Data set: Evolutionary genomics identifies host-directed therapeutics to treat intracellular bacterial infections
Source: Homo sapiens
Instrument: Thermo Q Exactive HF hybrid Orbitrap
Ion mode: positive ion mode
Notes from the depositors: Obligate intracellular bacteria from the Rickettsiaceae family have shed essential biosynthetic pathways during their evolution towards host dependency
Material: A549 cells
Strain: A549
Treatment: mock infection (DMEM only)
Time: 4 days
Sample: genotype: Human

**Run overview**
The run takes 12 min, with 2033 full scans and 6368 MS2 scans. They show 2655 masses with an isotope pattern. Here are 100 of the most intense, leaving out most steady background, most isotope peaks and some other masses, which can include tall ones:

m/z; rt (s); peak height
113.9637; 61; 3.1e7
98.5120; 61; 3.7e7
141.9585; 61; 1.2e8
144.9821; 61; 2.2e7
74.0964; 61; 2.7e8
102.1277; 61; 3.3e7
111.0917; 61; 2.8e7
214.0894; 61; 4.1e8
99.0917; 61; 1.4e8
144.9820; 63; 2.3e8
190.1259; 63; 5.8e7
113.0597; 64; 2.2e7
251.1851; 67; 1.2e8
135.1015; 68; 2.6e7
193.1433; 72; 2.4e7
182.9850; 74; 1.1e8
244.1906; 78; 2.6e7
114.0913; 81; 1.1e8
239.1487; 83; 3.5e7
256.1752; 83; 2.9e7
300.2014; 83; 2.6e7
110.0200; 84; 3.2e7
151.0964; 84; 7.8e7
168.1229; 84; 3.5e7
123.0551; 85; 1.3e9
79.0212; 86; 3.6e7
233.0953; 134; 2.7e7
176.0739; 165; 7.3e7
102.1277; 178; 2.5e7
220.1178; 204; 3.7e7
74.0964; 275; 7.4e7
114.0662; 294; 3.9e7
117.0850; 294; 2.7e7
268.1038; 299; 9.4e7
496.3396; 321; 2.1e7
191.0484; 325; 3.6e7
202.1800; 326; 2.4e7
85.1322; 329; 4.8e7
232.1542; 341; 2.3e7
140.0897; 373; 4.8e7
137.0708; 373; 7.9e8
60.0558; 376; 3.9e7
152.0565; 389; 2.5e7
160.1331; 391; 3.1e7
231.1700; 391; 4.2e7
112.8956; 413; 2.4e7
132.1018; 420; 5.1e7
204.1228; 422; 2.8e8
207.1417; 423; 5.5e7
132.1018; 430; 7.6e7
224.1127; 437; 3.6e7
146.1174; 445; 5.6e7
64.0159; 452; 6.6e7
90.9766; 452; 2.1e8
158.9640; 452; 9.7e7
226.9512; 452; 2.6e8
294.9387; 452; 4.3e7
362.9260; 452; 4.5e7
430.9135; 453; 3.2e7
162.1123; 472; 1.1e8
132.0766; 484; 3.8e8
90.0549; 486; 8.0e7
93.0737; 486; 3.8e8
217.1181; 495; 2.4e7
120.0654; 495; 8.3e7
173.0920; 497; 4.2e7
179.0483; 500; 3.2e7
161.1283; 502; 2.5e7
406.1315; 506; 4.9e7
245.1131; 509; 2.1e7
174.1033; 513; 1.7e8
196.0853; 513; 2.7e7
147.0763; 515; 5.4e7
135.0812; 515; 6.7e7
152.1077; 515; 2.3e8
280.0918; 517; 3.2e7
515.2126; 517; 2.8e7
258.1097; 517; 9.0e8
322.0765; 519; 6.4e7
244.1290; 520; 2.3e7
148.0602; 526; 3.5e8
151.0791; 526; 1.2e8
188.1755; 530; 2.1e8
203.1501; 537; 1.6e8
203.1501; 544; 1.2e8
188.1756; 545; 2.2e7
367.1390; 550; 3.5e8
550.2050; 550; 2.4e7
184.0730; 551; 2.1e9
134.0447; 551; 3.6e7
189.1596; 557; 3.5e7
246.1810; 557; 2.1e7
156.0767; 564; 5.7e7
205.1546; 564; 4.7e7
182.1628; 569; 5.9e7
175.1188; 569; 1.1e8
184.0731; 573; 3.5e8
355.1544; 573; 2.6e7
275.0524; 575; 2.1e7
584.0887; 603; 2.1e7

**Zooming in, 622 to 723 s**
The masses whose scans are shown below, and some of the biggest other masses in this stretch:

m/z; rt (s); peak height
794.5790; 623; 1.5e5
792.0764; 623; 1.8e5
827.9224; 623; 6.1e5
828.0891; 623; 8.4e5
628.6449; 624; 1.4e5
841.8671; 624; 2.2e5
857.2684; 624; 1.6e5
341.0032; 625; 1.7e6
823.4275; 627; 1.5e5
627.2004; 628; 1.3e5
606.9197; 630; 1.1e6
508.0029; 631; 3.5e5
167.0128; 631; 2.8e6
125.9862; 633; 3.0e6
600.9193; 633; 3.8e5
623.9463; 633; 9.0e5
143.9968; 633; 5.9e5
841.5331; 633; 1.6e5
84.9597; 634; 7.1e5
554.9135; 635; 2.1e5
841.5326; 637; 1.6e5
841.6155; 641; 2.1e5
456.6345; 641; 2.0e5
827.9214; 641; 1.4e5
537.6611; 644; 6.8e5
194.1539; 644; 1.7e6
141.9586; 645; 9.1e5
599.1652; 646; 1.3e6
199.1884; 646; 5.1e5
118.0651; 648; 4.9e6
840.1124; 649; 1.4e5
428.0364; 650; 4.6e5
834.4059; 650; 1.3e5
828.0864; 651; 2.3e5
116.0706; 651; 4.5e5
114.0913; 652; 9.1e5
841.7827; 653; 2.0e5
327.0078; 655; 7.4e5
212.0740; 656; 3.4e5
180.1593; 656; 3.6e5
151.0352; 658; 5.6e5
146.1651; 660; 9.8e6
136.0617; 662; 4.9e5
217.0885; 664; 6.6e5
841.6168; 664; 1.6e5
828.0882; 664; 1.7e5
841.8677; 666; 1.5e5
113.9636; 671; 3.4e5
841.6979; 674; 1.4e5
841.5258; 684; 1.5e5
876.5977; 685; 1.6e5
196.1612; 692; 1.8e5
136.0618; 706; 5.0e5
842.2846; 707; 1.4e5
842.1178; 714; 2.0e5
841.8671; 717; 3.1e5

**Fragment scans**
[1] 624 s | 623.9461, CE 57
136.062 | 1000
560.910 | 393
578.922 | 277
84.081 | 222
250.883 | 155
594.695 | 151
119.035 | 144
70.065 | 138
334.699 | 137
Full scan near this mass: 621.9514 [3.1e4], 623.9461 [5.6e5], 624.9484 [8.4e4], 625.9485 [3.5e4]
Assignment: Small ions: 136.062 C5H6N5+, 119.035 C5H3N4+, 84.081 C5H10N+, 70.065 C4H8N+. Often a marker: 136.062 (protonated adenine), 84.081 (lysine or pipecolate immonium); isomers are possible. Candidate ion formulas, none certain: C16H12N5O16P2S+, score 0.10.

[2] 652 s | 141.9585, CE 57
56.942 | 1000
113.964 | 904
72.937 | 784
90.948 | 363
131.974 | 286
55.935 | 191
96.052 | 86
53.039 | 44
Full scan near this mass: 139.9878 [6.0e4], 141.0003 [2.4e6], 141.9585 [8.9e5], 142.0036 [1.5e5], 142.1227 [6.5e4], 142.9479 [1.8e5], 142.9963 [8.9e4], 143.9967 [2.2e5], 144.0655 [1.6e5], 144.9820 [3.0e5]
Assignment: Reads as inorganic or metal-containing ion. Confidence 0.80.

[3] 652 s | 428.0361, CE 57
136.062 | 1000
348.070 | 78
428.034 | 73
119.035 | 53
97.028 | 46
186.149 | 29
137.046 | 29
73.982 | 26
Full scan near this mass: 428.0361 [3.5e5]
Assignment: Tentatively Adenosine 5'-diphosphate, Nc1ncnc2c1ncn2C1OC(COP(=O)(O)OP(=O)(O)O)C(O)C1O (C10H15N5O10P2, [M+H]+). Confidence 0.69. Class: Purine nucleotides.
Peak formulas, by exact mass:
- 97.028 C5H5O2+
- 119.035 C5H3N4+
- 136.062 C5H6N5+
- 348.070 C10H15N5O7P+ (HPO3 lost)
- 428.034 C10H16N5O10P2+ (precursor)
Candidates for C10H15N5O10P2 [M+H]+, with the chance of each:
- Adenosine 5'-diphosphate, Nc1ncnc2c1ncn2C1OC(COP(=O)(O)OP(=O)(O)O)C(O)C1O 0.69
- Adenosine 3',5'-diphosphate, Nc1ncnc2c1ncn2C1OC(COP(=O)(O)O)C(OP(=O)(O)O)C1O 0.05
- something else 0.26

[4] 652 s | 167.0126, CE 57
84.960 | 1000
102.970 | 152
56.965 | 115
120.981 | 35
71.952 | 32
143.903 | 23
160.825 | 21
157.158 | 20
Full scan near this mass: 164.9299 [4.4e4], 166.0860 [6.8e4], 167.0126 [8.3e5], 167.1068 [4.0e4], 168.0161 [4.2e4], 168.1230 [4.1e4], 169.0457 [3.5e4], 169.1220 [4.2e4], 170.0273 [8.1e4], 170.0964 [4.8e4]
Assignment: Reads as calcium adduct ion (CaC5H7N2O2+). Confidence 0.75.

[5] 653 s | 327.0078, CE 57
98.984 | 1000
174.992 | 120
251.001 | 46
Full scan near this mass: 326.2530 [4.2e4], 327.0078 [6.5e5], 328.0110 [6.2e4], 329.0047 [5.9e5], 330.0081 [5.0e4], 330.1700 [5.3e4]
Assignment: Best ion formula, uncertain: C9H19Cl3O4P+. Confidence 0.80.
Candidates for C9H18Cl3O4P [M+H]+, with the chance of each:
- Tris(2-chloropropyl) phosphate, CC(Cl)COP(=O)(OCC(C)Cl)OCC(C)Cl 0.39
- Tris(1-chloro-2-propyl)phosphate, CC(CCl)OP(=O)(OC(C)CCl)OC(C)CCl 0.17
- bis(1-chloropropan-2-yl) 2-chloropropyl phosphate, CC(Cl)COP(=O)(OC(C)CCl)OC(C)CCl 0.06
- 1-chloropropan-2-yl bis(2-chloropropyl) phosphate, CC(Cl)COP(=O)(OCC(C)Cl)OC(C)CCl 0.04
- Tris(3-chloropropyl) phosphate, O=P(OCCCCl)(OCCCCl)OCCCCl 0.04
- something else 0.30

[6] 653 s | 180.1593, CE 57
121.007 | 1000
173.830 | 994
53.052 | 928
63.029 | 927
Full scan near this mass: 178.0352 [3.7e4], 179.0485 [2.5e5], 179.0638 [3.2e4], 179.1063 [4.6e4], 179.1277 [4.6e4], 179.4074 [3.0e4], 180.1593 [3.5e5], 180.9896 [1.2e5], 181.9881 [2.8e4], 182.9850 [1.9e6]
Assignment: The ion is C8H22NO3+. This scan alone may not settle the call. Much of the strong signal is not assigned to this ion.

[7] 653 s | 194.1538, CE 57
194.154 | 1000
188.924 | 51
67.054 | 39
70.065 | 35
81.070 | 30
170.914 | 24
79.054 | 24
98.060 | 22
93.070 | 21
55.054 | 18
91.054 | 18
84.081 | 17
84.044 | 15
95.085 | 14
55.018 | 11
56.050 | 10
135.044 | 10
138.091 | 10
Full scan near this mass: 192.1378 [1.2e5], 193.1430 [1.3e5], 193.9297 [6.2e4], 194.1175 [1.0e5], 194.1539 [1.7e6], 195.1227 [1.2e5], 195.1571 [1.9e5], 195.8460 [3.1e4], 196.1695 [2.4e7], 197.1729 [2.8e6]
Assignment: The ion is C12H20NO+. Confidence 0.99.
Peak formulas, by exact mass:
- 55.018 C3H3O+
- 55.054 C4H7+
- 56.050 C3H6N+
- 67.054 C5H7+
- 70.065 C4H8N+
- 79.054 C6H7+
- 81.070 C6H9+
- 84.044 C4H6NO+
- 84.081 C5H10N+
- 91.054 C7H7+
- 93.070 C7H9+
- 95.085 C7H11+ (C5H9NO lost)
- 98.060 C5H8NO+ (C7H12 lost)
- 138.091 C8H12NO+ (C4H8 lost)
- 194.154 C12H20NO+ (precursor)

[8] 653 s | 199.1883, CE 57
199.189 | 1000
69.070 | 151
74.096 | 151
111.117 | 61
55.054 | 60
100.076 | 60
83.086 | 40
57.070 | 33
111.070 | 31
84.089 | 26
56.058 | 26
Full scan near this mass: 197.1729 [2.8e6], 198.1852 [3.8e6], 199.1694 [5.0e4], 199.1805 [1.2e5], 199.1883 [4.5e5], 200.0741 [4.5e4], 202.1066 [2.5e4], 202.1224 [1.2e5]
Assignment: Best ion formula, uncertain: C12H24NO+. What was isolated is the M+1 isotope of that ion. Confidence 0.74.

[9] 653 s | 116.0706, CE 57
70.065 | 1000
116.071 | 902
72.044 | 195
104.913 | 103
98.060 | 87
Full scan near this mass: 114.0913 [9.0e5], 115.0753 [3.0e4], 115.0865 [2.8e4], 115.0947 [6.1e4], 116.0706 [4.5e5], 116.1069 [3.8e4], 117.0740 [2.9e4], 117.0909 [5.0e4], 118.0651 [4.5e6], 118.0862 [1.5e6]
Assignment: Ion C5H10NO2+, likely [M+H]+ of C5H9NO2; structure open. Confidence 0.89.
Peak formulas, by exact mass:
- 70.065 C4H8N+ (CH2O2 lost)
- 72.044 C3H6NO+ (C2H4O lost)
- 98.060 C5H8NO+ (H2O lost)
- 116.071 C5H10NO2+ (precursor)
Candidates for C5H9NO2 [M+H]+, with the chance of each:
- N-ethyl-2-hydroxyprop-2-enamide, C=C(O)C(=O)NCC 0.06
- Proline, O=C(O)C1CCCN1 0.05
- something else 0.89

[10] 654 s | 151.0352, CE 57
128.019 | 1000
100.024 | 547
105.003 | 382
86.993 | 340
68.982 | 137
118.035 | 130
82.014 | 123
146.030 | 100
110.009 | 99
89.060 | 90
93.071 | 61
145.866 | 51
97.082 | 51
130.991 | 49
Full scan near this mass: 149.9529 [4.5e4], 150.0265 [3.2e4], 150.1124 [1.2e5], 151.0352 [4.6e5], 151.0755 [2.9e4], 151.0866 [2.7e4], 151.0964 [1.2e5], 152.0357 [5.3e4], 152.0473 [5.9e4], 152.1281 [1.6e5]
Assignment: Reads as magnesium adduct ion (MgC5H7N2O2+). Confidence 0.79.

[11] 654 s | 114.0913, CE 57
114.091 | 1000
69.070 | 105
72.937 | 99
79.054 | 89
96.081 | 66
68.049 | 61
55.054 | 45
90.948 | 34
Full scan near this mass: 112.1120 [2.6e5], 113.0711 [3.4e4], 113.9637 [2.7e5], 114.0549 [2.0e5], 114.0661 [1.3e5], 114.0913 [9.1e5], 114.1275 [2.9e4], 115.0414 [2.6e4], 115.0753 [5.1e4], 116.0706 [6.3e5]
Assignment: Tentatively Caprolactam, OC1=NCCCCC1 (C6H11NO, [M+H]+). Confidence 0.66.
Peak formulas, by exact mass:
- 55.054 C4H7+ (C2H5NO lost)
- 68.049 C4H6N+ (C2H6O lost)
- 69.070 C5H9+ (CH3NO lost)
- 79.054 C6H7+ (H2O + NH3 lost)
- 96.081 C6H10N+ (H2O lost)
- 114.091 C6H12NO+ (precursor)
Candidates, with the chance of each:
- Caprolactam, OC1=NCCCCC1 as [M+H]+ 0.66
- Aminocaproic acid, NCCCCCC(=O)O as [M+H-H2O]+ 0.04
- something else 0.30

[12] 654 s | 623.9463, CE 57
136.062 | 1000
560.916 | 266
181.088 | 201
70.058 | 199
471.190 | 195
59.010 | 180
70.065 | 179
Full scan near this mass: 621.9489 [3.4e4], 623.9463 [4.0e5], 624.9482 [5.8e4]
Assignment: Small ions: 136.062 C5H6N5+, 70.065 C4H8N+. Often a marker: 136.062 (protonated adenine), 70.065 (proline immonium); isomers are possible.

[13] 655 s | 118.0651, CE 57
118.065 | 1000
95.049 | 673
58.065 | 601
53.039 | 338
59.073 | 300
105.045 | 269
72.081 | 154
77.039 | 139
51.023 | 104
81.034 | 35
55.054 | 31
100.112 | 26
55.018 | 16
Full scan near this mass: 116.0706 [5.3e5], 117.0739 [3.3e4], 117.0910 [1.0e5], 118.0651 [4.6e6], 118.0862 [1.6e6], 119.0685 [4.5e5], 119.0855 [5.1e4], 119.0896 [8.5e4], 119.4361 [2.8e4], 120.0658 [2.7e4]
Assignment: The ion is C8H8N+.

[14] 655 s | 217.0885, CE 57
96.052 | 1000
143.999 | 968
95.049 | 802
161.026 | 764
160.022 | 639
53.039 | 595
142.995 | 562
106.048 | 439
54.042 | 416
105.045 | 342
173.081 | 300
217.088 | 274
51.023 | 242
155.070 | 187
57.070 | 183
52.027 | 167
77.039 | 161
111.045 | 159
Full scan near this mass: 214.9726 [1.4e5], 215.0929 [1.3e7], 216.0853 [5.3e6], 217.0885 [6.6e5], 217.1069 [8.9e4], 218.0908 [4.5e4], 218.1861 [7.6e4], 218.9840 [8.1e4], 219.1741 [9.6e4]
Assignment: Reads as magnesium adduct ion (MgC4H16N3O4Na+). Confidence 0.55.

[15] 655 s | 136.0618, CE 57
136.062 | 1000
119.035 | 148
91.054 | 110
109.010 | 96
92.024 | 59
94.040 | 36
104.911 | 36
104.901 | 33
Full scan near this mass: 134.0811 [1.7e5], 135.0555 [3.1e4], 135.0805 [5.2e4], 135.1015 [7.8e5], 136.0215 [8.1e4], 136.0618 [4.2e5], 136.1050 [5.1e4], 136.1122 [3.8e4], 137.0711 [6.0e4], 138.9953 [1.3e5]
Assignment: The ion is C5H6N5+. This scan alone may not settle the call.

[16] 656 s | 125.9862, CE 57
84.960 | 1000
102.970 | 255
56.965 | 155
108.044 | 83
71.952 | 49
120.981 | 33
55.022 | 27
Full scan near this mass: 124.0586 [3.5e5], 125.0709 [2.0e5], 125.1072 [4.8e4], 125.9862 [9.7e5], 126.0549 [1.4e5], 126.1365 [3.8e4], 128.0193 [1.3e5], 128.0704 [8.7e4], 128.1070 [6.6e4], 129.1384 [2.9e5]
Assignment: Reads as calcium adduct ion (CaC3H4NO2+). Confidence 0.65.

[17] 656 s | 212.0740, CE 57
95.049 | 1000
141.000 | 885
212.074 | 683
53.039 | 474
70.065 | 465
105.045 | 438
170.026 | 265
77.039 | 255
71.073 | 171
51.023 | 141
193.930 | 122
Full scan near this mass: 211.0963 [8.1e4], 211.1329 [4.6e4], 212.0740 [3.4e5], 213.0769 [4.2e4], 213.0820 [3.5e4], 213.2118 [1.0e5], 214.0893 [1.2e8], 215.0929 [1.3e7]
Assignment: [M+H]+ of C10H13NO2S, probably 1-(benzenesulfonyl)pyrrolidine, O=S(=O)(c1ccccc1)N1CCCC1. Confidence 0.77. Class: Benzene and substituted derivatives.
Peak formulas, by exact mass:
- 51.023 C4H3+
- 53.039 C4H5+
- 70.065 C4H8N+ pyrrolinium (proline/pyrrolidine immonium)
- 77.039 C6H5+ phenyl
- 95.049 C6H7O+
- 141.000 C6H5O2S+ (piece *S(=O)(=O)c1ccccc1)
- 170.026 C7H8NO2S+ (C3H6 lost)
- 212.074 C10H14NO2S+ (precursor)
Candidates for C10H13NO2S [M+H]+, with the chance of each:
- 1-(benzenesulfonyl)pyrrolidine, O=S(=O)(c1ccccc1)N1CCCC1 0.77
- something else 0.23

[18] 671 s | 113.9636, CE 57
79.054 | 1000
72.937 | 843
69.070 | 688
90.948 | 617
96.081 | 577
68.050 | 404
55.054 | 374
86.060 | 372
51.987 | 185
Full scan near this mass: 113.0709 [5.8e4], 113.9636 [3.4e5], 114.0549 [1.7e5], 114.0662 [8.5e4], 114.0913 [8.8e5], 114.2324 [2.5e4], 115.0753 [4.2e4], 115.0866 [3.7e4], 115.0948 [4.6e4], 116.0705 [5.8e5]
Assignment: Reads as iron adduct ion (FeC2H4NO+). Confidence 0.97. The spectrum may be mixed.

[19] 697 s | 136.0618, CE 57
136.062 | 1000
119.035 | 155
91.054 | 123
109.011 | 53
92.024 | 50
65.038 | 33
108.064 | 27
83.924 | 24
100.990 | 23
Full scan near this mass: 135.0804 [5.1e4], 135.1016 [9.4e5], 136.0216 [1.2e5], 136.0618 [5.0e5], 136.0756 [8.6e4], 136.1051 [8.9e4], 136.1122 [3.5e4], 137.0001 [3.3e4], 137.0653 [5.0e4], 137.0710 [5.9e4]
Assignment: The ion is C5H6N5+.

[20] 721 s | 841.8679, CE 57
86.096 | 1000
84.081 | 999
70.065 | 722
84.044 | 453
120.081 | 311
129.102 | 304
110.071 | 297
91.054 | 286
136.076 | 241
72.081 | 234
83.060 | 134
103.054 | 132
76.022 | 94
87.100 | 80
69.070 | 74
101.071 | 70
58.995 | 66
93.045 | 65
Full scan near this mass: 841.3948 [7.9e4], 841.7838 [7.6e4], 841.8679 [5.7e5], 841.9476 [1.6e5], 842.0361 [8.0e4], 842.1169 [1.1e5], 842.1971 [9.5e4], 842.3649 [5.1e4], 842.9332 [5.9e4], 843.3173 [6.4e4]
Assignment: Small ions: 136.076 C8H10NO+, 129.102 C6H13N2O+, 120.081 C8H10N+, 110.071 C5H8N3+, 103.054 C8H7+, 101.071 C4H9N2O+, 93.045 C5H5N2+, 91.054 C7H7+, 86.096 C5H12N+, 84.081 C5H10N+, 84.044 C4H6NO+, 83.060 C4H7N2+, 72.081 C4H10N+, 70.065 C4H8N+, 69.070 C5H9+. Often a marker: 136.076 (tyrosine immonium), 120.081 (phenylalanine immonium), 110.071 (histidine immonium); isomers are possible. The spectrum may be mixed.

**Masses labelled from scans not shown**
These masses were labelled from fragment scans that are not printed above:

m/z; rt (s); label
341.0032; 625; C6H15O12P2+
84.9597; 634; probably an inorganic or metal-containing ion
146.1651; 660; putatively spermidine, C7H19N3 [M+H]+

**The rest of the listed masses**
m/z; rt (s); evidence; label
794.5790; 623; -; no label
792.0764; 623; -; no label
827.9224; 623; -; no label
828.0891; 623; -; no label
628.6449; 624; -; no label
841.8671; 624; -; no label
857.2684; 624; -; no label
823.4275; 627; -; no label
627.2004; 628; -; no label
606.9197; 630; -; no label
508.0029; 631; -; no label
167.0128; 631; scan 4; probably a calcium adduct ion
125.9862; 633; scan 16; probably a calcium adduct ion
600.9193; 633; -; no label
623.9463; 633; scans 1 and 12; no label
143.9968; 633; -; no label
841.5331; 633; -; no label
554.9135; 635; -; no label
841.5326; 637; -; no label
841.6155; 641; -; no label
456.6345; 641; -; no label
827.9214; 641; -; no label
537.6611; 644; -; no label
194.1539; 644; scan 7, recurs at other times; C12H20NO+ (perhaps background, or a peak's tail)
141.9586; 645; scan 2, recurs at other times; probably an inorganic or metal-containing ion (perhaps background, or a peak's tail)
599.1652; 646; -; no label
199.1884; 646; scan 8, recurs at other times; perhaps an isotope peak of C12H24NO+ (perhaps background, or a peak's tail)
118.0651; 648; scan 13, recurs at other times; probably C8H8N+ (perhaps background, or a peak's tail)
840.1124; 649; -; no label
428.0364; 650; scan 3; tentatively Adenosine 5'-diphosphate, C10H15N5O10P2 [M+H]+
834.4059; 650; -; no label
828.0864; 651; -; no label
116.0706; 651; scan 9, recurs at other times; probably C5H9NO2 [M+H]+ (perhaps background, or a peak's tail)
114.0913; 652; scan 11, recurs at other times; tentatively Caprolactam, C6H11NO [M+H]+, usually a lab contaminant (perhaps background, or a peak's tail)
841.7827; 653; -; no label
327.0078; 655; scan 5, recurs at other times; tentatively C9H19Cl3O4P+ (perhaps background, or a peak's tail)
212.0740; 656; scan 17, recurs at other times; likely 1-(benzenesulfonyl)pyrrolidine, C10H13NO2S [M+H]+ (perhaps background, or a peak's tail)
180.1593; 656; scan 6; probably C8H22NO3+ (the spectrum may be mixed)
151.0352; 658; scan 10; probably a magnesium adduct ion
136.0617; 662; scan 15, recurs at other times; probably C5H6N5+ (perhaps background, or a peak's tail)
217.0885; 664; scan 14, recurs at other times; probably a magnesium adduct ion (perhaps background, or a peak's tail)
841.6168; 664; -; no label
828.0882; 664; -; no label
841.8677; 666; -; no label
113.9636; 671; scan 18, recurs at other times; probably an iron adduct ion (perhaps background, or a peak's tail)
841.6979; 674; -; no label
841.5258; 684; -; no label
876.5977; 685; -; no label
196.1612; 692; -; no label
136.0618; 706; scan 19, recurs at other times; probably C5H6N5+ (perhaps background, or a peak's tail)
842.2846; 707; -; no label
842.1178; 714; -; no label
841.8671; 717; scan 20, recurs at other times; no label (perhaps background, or a peak's tail)